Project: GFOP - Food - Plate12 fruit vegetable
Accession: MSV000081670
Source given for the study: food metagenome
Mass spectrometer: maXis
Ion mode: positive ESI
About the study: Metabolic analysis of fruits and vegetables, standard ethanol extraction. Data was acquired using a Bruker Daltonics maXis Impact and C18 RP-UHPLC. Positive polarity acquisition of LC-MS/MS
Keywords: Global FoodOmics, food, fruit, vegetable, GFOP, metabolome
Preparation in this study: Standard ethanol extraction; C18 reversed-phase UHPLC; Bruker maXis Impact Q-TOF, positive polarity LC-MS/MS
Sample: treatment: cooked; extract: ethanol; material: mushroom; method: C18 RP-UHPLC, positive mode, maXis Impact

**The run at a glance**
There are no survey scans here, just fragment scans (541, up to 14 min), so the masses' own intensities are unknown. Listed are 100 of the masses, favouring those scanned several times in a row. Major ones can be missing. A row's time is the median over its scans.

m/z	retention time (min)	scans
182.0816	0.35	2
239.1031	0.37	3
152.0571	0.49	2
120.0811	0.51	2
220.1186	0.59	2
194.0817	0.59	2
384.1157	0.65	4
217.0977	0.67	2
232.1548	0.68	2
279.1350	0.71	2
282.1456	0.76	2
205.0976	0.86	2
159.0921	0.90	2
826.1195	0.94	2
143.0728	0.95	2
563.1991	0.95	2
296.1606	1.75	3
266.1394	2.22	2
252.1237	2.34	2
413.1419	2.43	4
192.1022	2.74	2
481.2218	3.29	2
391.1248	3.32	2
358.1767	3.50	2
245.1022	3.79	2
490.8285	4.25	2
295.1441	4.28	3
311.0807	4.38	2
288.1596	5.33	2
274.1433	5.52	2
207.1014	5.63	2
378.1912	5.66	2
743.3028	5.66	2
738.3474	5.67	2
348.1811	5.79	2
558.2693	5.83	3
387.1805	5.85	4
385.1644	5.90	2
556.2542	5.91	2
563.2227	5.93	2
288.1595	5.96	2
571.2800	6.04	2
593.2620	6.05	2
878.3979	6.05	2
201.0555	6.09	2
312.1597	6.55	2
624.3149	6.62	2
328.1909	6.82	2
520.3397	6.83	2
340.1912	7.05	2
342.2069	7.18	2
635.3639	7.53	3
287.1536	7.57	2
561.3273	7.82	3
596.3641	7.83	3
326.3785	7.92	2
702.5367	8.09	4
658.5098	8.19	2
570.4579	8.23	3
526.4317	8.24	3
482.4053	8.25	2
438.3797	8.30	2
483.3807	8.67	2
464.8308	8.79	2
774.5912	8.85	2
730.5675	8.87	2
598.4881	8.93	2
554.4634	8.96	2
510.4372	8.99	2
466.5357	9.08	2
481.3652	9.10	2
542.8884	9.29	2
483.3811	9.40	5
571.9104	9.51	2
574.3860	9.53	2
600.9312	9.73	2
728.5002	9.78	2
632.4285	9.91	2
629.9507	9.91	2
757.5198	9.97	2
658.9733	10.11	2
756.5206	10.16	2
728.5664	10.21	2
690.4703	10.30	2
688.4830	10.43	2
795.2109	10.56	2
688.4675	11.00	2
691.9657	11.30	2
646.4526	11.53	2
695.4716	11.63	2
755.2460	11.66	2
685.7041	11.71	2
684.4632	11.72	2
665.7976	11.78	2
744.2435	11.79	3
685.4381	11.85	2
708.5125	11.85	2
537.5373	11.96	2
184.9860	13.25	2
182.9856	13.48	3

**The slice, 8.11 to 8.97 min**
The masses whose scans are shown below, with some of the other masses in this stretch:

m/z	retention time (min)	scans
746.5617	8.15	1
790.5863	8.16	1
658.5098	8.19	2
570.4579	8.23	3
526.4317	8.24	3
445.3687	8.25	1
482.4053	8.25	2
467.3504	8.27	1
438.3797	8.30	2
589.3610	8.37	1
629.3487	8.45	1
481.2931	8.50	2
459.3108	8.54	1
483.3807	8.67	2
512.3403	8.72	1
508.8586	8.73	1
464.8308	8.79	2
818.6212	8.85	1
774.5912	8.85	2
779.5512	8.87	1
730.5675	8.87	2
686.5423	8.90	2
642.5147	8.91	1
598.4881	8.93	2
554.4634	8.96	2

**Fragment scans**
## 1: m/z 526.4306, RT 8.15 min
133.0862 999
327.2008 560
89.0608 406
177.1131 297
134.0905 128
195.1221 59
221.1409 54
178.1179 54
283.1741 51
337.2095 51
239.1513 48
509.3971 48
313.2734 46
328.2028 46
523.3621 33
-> C27H60NO8+; most likely C27H56O8 as [M+NH4]+. No structure assigned. (p = 0.97). Class: Organooxygen compounds.
Peaks: 195.1221: C8H19O5+; 283.1741: C12H27O7+; 327.2008: C14H31O8+
Ranked candidates for C27H56O8 [M+NH4]+: CCCCCCCCCCCCCOCCOCCOCCOCCOCCOCCOCCO, p=0.19; CCCCCCCCCCCC(C)OCCOCCOCCOCCOCCOCCOCCO (in silico), p=0.10; not listed, p=0.71

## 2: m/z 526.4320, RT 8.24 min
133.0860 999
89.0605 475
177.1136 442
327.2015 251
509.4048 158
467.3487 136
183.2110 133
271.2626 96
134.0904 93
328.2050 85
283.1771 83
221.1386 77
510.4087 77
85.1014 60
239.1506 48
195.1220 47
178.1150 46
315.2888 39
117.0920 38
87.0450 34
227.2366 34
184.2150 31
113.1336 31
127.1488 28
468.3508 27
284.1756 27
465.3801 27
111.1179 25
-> C27H60NO8+; most likely C27H56O8 as [M+NH4]+. No structure assigned. (p = 0.94). Class: Organooxygen compounds.
Peaks: 85.1014: C6H13+; 183.2110: C13H27+; 195.1220: C8H19O5+; 239.1506: C10H23O6+; 271.2626: C17H35O2+; 283.1771: C12H27O7+; 327.2015: C14H31O8+; 509.4048: C27H57O8+ (NH3 lost)
Ranked candidates for C27H56O8 [M+NH4]+: CCCCCCCCCCCCCOCCOCCOCCOCCOCCOCCOCCO, p=0.19; CCCCCCCCCCCC(C)OCCOCCOCCOCCOCCOCCOCCO (in silico), p=0.10; not listed, p=0.71

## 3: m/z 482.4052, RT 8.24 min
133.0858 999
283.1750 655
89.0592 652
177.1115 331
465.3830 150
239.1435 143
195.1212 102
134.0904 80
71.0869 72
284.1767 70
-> C25H56NO7+; most likely C25H52O7 as [M+NH4]+. No structure assigned. (p = 0.88). Class: Organooxygen compounds.
Peaks: 283.1750: C12H27O7+
Ranked candidates for C25H52O7 [M+NH4]+: CCCCCCCCCCCCCOCCOCCOCCOCCOCCOCCO, p=0.27; CCCCCCCCCCCC(C)OCCOCCOCCOCCOCCOCCO (in silico), p=0.08; not listed, p=0.65

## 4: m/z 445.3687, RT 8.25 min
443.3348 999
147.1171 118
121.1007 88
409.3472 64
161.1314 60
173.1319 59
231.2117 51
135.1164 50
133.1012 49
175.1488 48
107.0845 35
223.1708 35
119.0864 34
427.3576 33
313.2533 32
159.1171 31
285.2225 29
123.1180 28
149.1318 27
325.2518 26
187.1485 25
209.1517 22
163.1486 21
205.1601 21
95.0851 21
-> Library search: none. No confident formula. Low-mass fragments fit 147.1171 C11H15+, 135.1164 C10H15+, 121.1007 C9H13+.

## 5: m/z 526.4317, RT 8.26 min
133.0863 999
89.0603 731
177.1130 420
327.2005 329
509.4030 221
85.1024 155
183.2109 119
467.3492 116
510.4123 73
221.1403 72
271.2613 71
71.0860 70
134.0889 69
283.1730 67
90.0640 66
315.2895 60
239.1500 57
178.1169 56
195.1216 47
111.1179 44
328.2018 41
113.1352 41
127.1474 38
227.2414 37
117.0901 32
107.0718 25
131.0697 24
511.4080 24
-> C27H60NO8+; most likely C27H56O8 as [M+NH4]+. No structure assigned. (p = 0.94). Class: Organooxygen compounds.
Peaks: 71.0860: C5H11+; 111.1179: C8H15+; 183.2109: C13H27+; 239.1500: C10H23O6+; 327.2005: C14H31O8+; 509.4030: C27H57O8+ (NH3 lost)
Ranked candidates for C27H56O8 [M+NH4]+: CCCCCCCCCCCCCOCCOCCOCCOCCOCCOCCOCCO, p=0.19; CCCCCCCCCCCC(C)OCCOCCOCCOCCOCCOCCOCCO (in silico), p=0.10; not listed, p=0.71

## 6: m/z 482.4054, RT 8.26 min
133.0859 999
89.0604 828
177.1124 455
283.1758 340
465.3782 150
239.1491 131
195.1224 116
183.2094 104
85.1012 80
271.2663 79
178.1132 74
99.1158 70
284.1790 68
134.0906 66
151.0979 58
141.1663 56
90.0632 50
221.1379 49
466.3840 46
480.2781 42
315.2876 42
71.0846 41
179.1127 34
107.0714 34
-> C25H56NO7+; most likely C25H52O7 as [M+NH4]+. No structure assigned. (p = 0.86). Class: Organooxygen compounds.
Peaks: 71.0846: C5H11+; 85.1012: C6H13+; 195.1224: C8H19O5+; 239.1491: C10H23O6+; 283.1758: C12H27O7+; 465.3782: C25H53O7+ (NH3 lost)
Ranked candidates for C25H52O7 [M+NH4]+: CCCCCCCCCCCCCOCCOCCOCCOCCOCCOCCO, p=0.27; CCCCCCCCCCCC(C)OCCOCCOCCOCCOCCOCCO (in silico), p=0.08; not listed, p=0.65

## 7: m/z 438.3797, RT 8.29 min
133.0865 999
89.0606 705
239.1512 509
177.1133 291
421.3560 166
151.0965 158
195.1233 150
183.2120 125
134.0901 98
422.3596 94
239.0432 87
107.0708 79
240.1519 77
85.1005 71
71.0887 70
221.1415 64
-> C23H52NO6+; most likely C23H48O6 as [M+NH4]+. No structure assigned. (p = 0.98). Class: Organooxygen compounds.
Peaks: 85.1005: C6H13+; 107.0708: C4H11O3+; 151.0965: C6H15O4+; 183.2120: C13H27+; 195.1233: C8H19O5+

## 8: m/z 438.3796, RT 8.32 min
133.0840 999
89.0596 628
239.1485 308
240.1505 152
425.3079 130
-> Composition C23H52NO6+; not identified further. A better scan would help confirm this. Some main peaks are unassigned, so the spectrum may be mixed.

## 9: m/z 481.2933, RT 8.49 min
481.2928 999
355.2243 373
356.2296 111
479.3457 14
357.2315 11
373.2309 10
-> C28H42NaO5+; most likely C28H42O5 as [M+Na]+. No structure assigned. (p = 0.79).
Peaks: 355.2243: C21H32NaO3+; 481.2928: C28H42NaO5+ (precursor)

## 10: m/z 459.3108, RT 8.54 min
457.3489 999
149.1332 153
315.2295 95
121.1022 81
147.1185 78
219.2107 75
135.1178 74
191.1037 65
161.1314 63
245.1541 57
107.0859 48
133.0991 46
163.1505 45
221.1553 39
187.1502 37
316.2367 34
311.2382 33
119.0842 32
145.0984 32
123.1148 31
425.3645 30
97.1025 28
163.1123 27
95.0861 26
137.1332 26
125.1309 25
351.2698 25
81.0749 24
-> Elutes with scan 9, and the two masses fit one molecule, C28H42O5, as [M+Na]+ there and [M+H]+ here. The ion is then C28H43O5+.

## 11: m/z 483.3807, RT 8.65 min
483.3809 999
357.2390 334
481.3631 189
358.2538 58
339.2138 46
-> Best ion formula, uncertain: C30H52NaO3+. (p = 0.51).
Peaks: 357.2390: C21H34NaO3+; 483.3809: C30H52NaO3+ (precursor)
Ranked candidates for C30H52O3 [M+Na]+: Protopanaxadiol, CC(C)=CCCC(C)(O)C1CCC2(C)C1C(O)CC1C3(C)CCC(O)C(C)(C)C3CCC12C, p=0.11; not listed, p=0.89

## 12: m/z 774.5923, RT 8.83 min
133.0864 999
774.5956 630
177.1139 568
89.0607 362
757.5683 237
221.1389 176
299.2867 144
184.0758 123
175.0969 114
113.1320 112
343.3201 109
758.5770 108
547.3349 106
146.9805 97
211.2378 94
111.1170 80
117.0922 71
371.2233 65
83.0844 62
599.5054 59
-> Likely CCCCCCCCCCCCCCCOCCOCCOCCOCCOCCOCCOCCOCCOCCOCCOCCOCCO or a close isomer (C39H80O13, [M+NH4]+). (p = 0.73). Class: Organooxygen compounds.
Peaks: 89.0607: C4H9O2+; 111.1170: C8H15+; 113.1320: C8H17+; 117.0922: C6H13O2+; 133.0864: C6H13O3+; 175.0969: C8H15O4+; 184.0758: C12H10NO+; 221.1389: C10H21O5+; 343.3201: C21H43O3+; 371.2233: C23H31O4+; 547.3349: C24H51O13+; 757.5683: C39H81O13+ (NH3 lost); 774.5956: C39H84NO13+ (precursor)

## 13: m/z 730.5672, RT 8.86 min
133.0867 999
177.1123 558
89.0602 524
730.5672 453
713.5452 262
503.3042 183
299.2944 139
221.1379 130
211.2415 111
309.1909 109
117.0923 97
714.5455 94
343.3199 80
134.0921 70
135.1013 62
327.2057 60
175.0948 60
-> Tentatively CCCCCCCCCCCCCCCOCCOCCOCCOCCOCCOCCOCCOCCOCCOCCOCCO or a related isomer (C37H76O12, [M+NH4]+). (p = 0.51). Class: Organooxygen compounds.
Peaks: 89.0602: C4H9O2+; 133.0867: C6H13O3+; 135.1013: C6H15O3+; 177.1123: C8H17O4+; 211.2415: C15H31+; 221.1379: C10H21O5+; 299.2944: C19H39O2+; 309.1909: C14H29O7+; 343.3199: C21H43O3+; 503.3042: C22H47O12+; 713.5452: C37H77O12+ (NH3 lost); 730.5672: C37H80NO12+ (precursor)
Ranked candidates for C37H76O12 [M+NH4]+: CCCCCCCCCCCCCCCOCCOCCOCCOCCOCCOCCOCCOCCOCCOCCOCCO, p=0.41; not listed, p=0.59

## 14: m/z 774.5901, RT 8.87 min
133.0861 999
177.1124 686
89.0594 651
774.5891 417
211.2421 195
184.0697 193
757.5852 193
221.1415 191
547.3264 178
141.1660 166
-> C39H84NO13+; most likely C39H80O13 as [M+NH4]+. No structure assigned. (p = 0.73).
Peaks: 89.0594: C4H9O2+; 133.0861: C6H13O3+; 177.1124: C8H17O4+; 211.2421: C15H31+; 221.1415: C13H19NO2+•; 774.5891: C39H84NO13+ (precursor)
Ranked candidates for C39H80O13 [M+NH4]+: CCCCCCCCCCCCCCCOCCOCCOCCOCCOCCOCCOCCOCCOCCOCCOCCOCCO, p=0.45; not listed, p=0.55

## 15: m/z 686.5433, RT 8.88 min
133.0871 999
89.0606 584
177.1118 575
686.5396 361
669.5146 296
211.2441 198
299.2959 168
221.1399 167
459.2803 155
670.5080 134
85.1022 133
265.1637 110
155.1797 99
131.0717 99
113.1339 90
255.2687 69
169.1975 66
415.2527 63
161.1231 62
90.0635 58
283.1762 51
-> C35H76NO11+; most likely C35H72O11 as [M+NH4]+. No structure assigned. (p = 0.80).
Peaks: 85.1022: C6H13+; 89.0606: C4H9O2+; 133.0871: C6H13O3+; 155.1797: C11H23+; 177.1118: C8H17O4+; 221.1399: C10H21O5+; 255.2687: C17H35O+; 265.1637: C12H25O6+; 283.1762: C12H27O7+; 299.2959: C19H39O2+; 415.2527: C18H39O10+; 459.2803: C20H43O11+; 669.5146: C35H73O11+ (NH3 lost); 670.5080: C34H72NO11+ (CH4 lost); 686.5396: C35H76NO11+ (precursor)
Ranked candidates for C35H72O11 [M+NH4]+: CCCCCCCCCCCCCCCOCCOCCOCCOCCOCCOCCOCCOCCOCCOCCO, p=0.45; not listed, p=0.55

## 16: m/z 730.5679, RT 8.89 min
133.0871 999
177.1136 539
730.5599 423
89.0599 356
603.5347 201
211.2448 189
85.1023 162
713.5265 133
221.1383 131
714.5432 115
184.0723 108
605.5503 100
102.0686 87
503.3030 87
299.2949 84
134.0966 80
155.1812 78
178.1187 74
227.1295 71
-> C37H80NO12+; most likely C37H76O12 as [M+NH4]+. No structure assigned. (p = 0.73). Class: Organooxygen compounds.
Peaks: 85.1023: C6H13+; 89.0599: C4H9O2+; 133.0871: C6H13O3+; 221.1383: C10H21O5+; 227.1295: C12H19O4+; 299.2949: C19H39O2+; 730.5599: C37H80NO12+ (precursor)
Ranked candidates for C37H76O12 [M+NH4]+: CCCCCCCCCCCCCCCOCCOCCOCCOCCOCCOCCOCCOCCOCCOCCOCCO, p=0.13; not listed, p=0.87

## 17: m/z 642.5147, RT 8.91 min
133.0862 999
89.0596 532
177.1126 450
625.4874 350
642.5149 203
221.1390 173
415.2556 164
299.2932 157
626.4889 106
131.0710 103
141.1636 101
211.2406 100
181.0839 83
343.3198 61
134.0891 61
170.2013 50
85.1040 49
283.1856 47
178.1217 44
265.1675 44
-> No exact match. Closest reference: Polidocanol, CCCCCCCCCCCCOCCOCCOCCOCCOCCOCCOCCOCCOCCO ([M+NH4]+ 600.4681), shifted by +42.0470 (+C3H6). So [M+NH4]+ of C33H68O10. The formula is firmer than the structure.
Peaks: 89.0596: C4H9O2+; 131.0710: C6H11O3+; 133.0862: C6H13O3+; 141.1636: C10H21+; 177.1126: C8H17O4+; 221.1390: C10H21O5+; 299.2932: C19H39O2+; 343.3198: C21H43O3+; 415.2556: C18H39O10+; 625.4874: C33H69O10+ (NH3 lost); 642.5149: C33H72NO10+ (precursor)

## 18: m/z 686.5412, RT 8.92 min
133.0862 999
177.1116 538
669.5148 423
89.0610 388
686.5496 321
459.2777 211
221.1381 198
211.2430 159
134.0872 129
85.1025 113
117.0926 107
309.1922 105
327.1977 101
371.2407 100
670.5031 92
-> C35H76NO11+; most likely C35H72O11 as [M+NH4]+. No structure assigned. (p = 0.80).
Peaks: 133.0862: C6H13O3+; 177.1116: C8H17O4+; 211.2430: C15H31+; 221.1381: C10H21O5+; 309.1922: C14H29O7+; 327.1977: C21H27O3+; 669.5148: C35H73O11+ (NH3 lost); 686.5496: C35H76NO11+ (precursor)
Ranked candidates for C35H72O11 [M+NH4]+: CCCCCCCCCCCCCCCOCCOCCOCCOCCOCCOCCOCCOCCOCCOCCO, p=0.45; not listed, p=0.55

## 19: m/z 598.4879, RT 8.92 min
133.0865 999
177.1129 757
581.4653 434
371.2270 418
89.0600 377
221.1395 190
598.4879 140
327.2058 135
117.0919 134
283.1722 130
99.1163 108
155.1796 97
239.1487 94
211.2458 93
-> Tentatively CCCCCCCCCCCCCCCOCCOCCOCCOCCOCCOCCOCCOCCO or a related isomer (C31H64O9, [M+NH4]+). (p = 0.51). Class: Organooxygen compounds.
Peaks: 99.1163: C7H15+; 117.0919: C6H13O2+; 155.1796: C11H23+; 239.1487: C10H23O6+; 371.2270: C16H35O9+; 581.4653: C31H65O9+ (NH3 lost); 598.4879: C31H68NO9+ (precursor)
Ranked candidates for C31H64O9 [M+NH4]+: CCCCCCCCCCCCCCCOCCOCCOCCOCCOCCOCCOCCOCCO, p=0.41; not listed, p=0.59

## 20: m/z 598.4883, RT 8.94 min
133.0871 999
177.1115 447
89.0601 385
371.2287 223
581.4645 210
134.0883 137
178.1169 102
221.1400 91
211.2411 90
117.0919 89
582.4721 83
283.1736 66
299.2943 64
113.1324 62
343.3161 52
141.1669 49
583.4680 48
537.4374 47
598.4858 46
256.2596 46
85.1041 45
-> Tentatively CCCCCCCCCCCCCCCOCCOCCOCCOCCOCCOCCOCCOCCO or a related isomer (C31H64O9, [M+NH4]+). (p = 0.51). Class: Organooxygen compounds.
Peaks: 113.1324: C8H17+; 117.0919: C6H13O2+; 211.2411: C15H31+; 299.2943: C19H39O2+; 371.2287: C16H35O9+; 537.4374: C29H61O8+ (C2H7NO lost); 581.4645: C31H65O9+ (NH3 lost); 598.4858: C31H68NO9+ (precursor)
Ranked candidates for C31H64O9 [M+NH4]+: CCCCCCCCCCCCCCCOCCOCCOCCOCCOCCOCCOCCOCCO, p=0.41; not listed, p=0.59

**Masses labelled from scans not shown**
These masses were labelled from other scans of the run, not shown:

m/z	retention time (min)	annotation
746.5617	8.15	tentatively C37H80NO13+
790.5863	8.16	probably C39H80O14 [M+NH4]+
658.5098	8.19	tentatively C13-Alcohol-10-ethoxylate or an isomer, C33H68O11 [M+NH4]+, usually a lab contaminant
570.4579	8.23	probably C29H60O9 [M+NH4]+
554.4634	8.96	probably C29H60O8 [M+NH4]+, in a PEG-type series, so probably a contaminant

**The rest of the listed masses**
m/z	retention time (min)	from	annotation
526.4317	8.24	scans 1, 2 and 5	probably C27H56O8 [M+NH4]+
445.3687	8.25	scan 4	unknown
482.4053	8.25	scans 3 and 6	probably C25H52O7 [M+NH4]+
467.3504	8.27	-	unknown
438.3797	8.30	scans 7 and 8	probably C23H48O6 [M+NH4]+
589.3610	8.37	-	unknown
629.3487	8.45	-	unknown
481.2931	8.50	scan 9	probably C28H42O5 [M+Na]+
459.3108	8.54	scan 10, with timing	probably [M+H]+ of the molecule that gives 481.2931 (C28H42O5)
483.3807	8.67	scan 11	tentatively C30H52NaO3+
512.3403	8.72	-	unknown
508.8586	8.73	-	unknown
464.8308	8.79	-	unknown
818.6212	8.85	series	probably a PEG-type polymer or detergent, one of a series with steps of C2H4O
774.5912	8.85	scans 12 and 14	likely CCCCCCCCCCCCCCCOCCOCCOCCOCCOCCOCCOCCOCCOCCOCCOCCOCCO or an isomer, C39H80O13 [M+NH4]+, usually a lab contaminant
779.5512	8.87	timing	probably [M+Na]+ of the molecule that gives 774.5912 (C39H80O13), usually a lab contaminant
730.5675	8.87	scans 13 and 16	tentatively CCCCCCCCCCCCCCCOCCOCCOCCOCCOCCOCCOCCOCCOCCOCCOCCO or an isomer, C37H76O12 [M+NH4]+, usually a lab contaminant
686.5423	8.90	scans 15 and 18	probably C35H72O11 [M+NH4]+, in a PEG-type series, so probably a contaminant
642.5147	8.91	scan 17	probably C33H68O10 [M+NH4]+, in a PEG-type series, so probably a contaminant
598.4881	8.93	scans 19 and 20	tentatively CCCCCCCCCCCCCCCOCCOCCOCCOCCOCCOCCOCCOCCO or an isomer, C31H64O9 [M+NH4]+, usually a lab contaminant

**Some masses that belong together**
- At 8.50 min, 2 masses probably come from one molecule, C28H42O5: 481.2931 [M+Na]+ and 459.3108 [M+H]+.
- At 8.85 min, 2 masses probably come from one molecule, likely CCCCCCCCCCCCCCCOCCOCCOCCOCCOCCOCCOCCOCCOCCOCCOCCOCCO or an isomer (C39H80O13), usually a lab contaminant: 774.5912 [M+NH4]+ and 779.5512 [M+Na]+.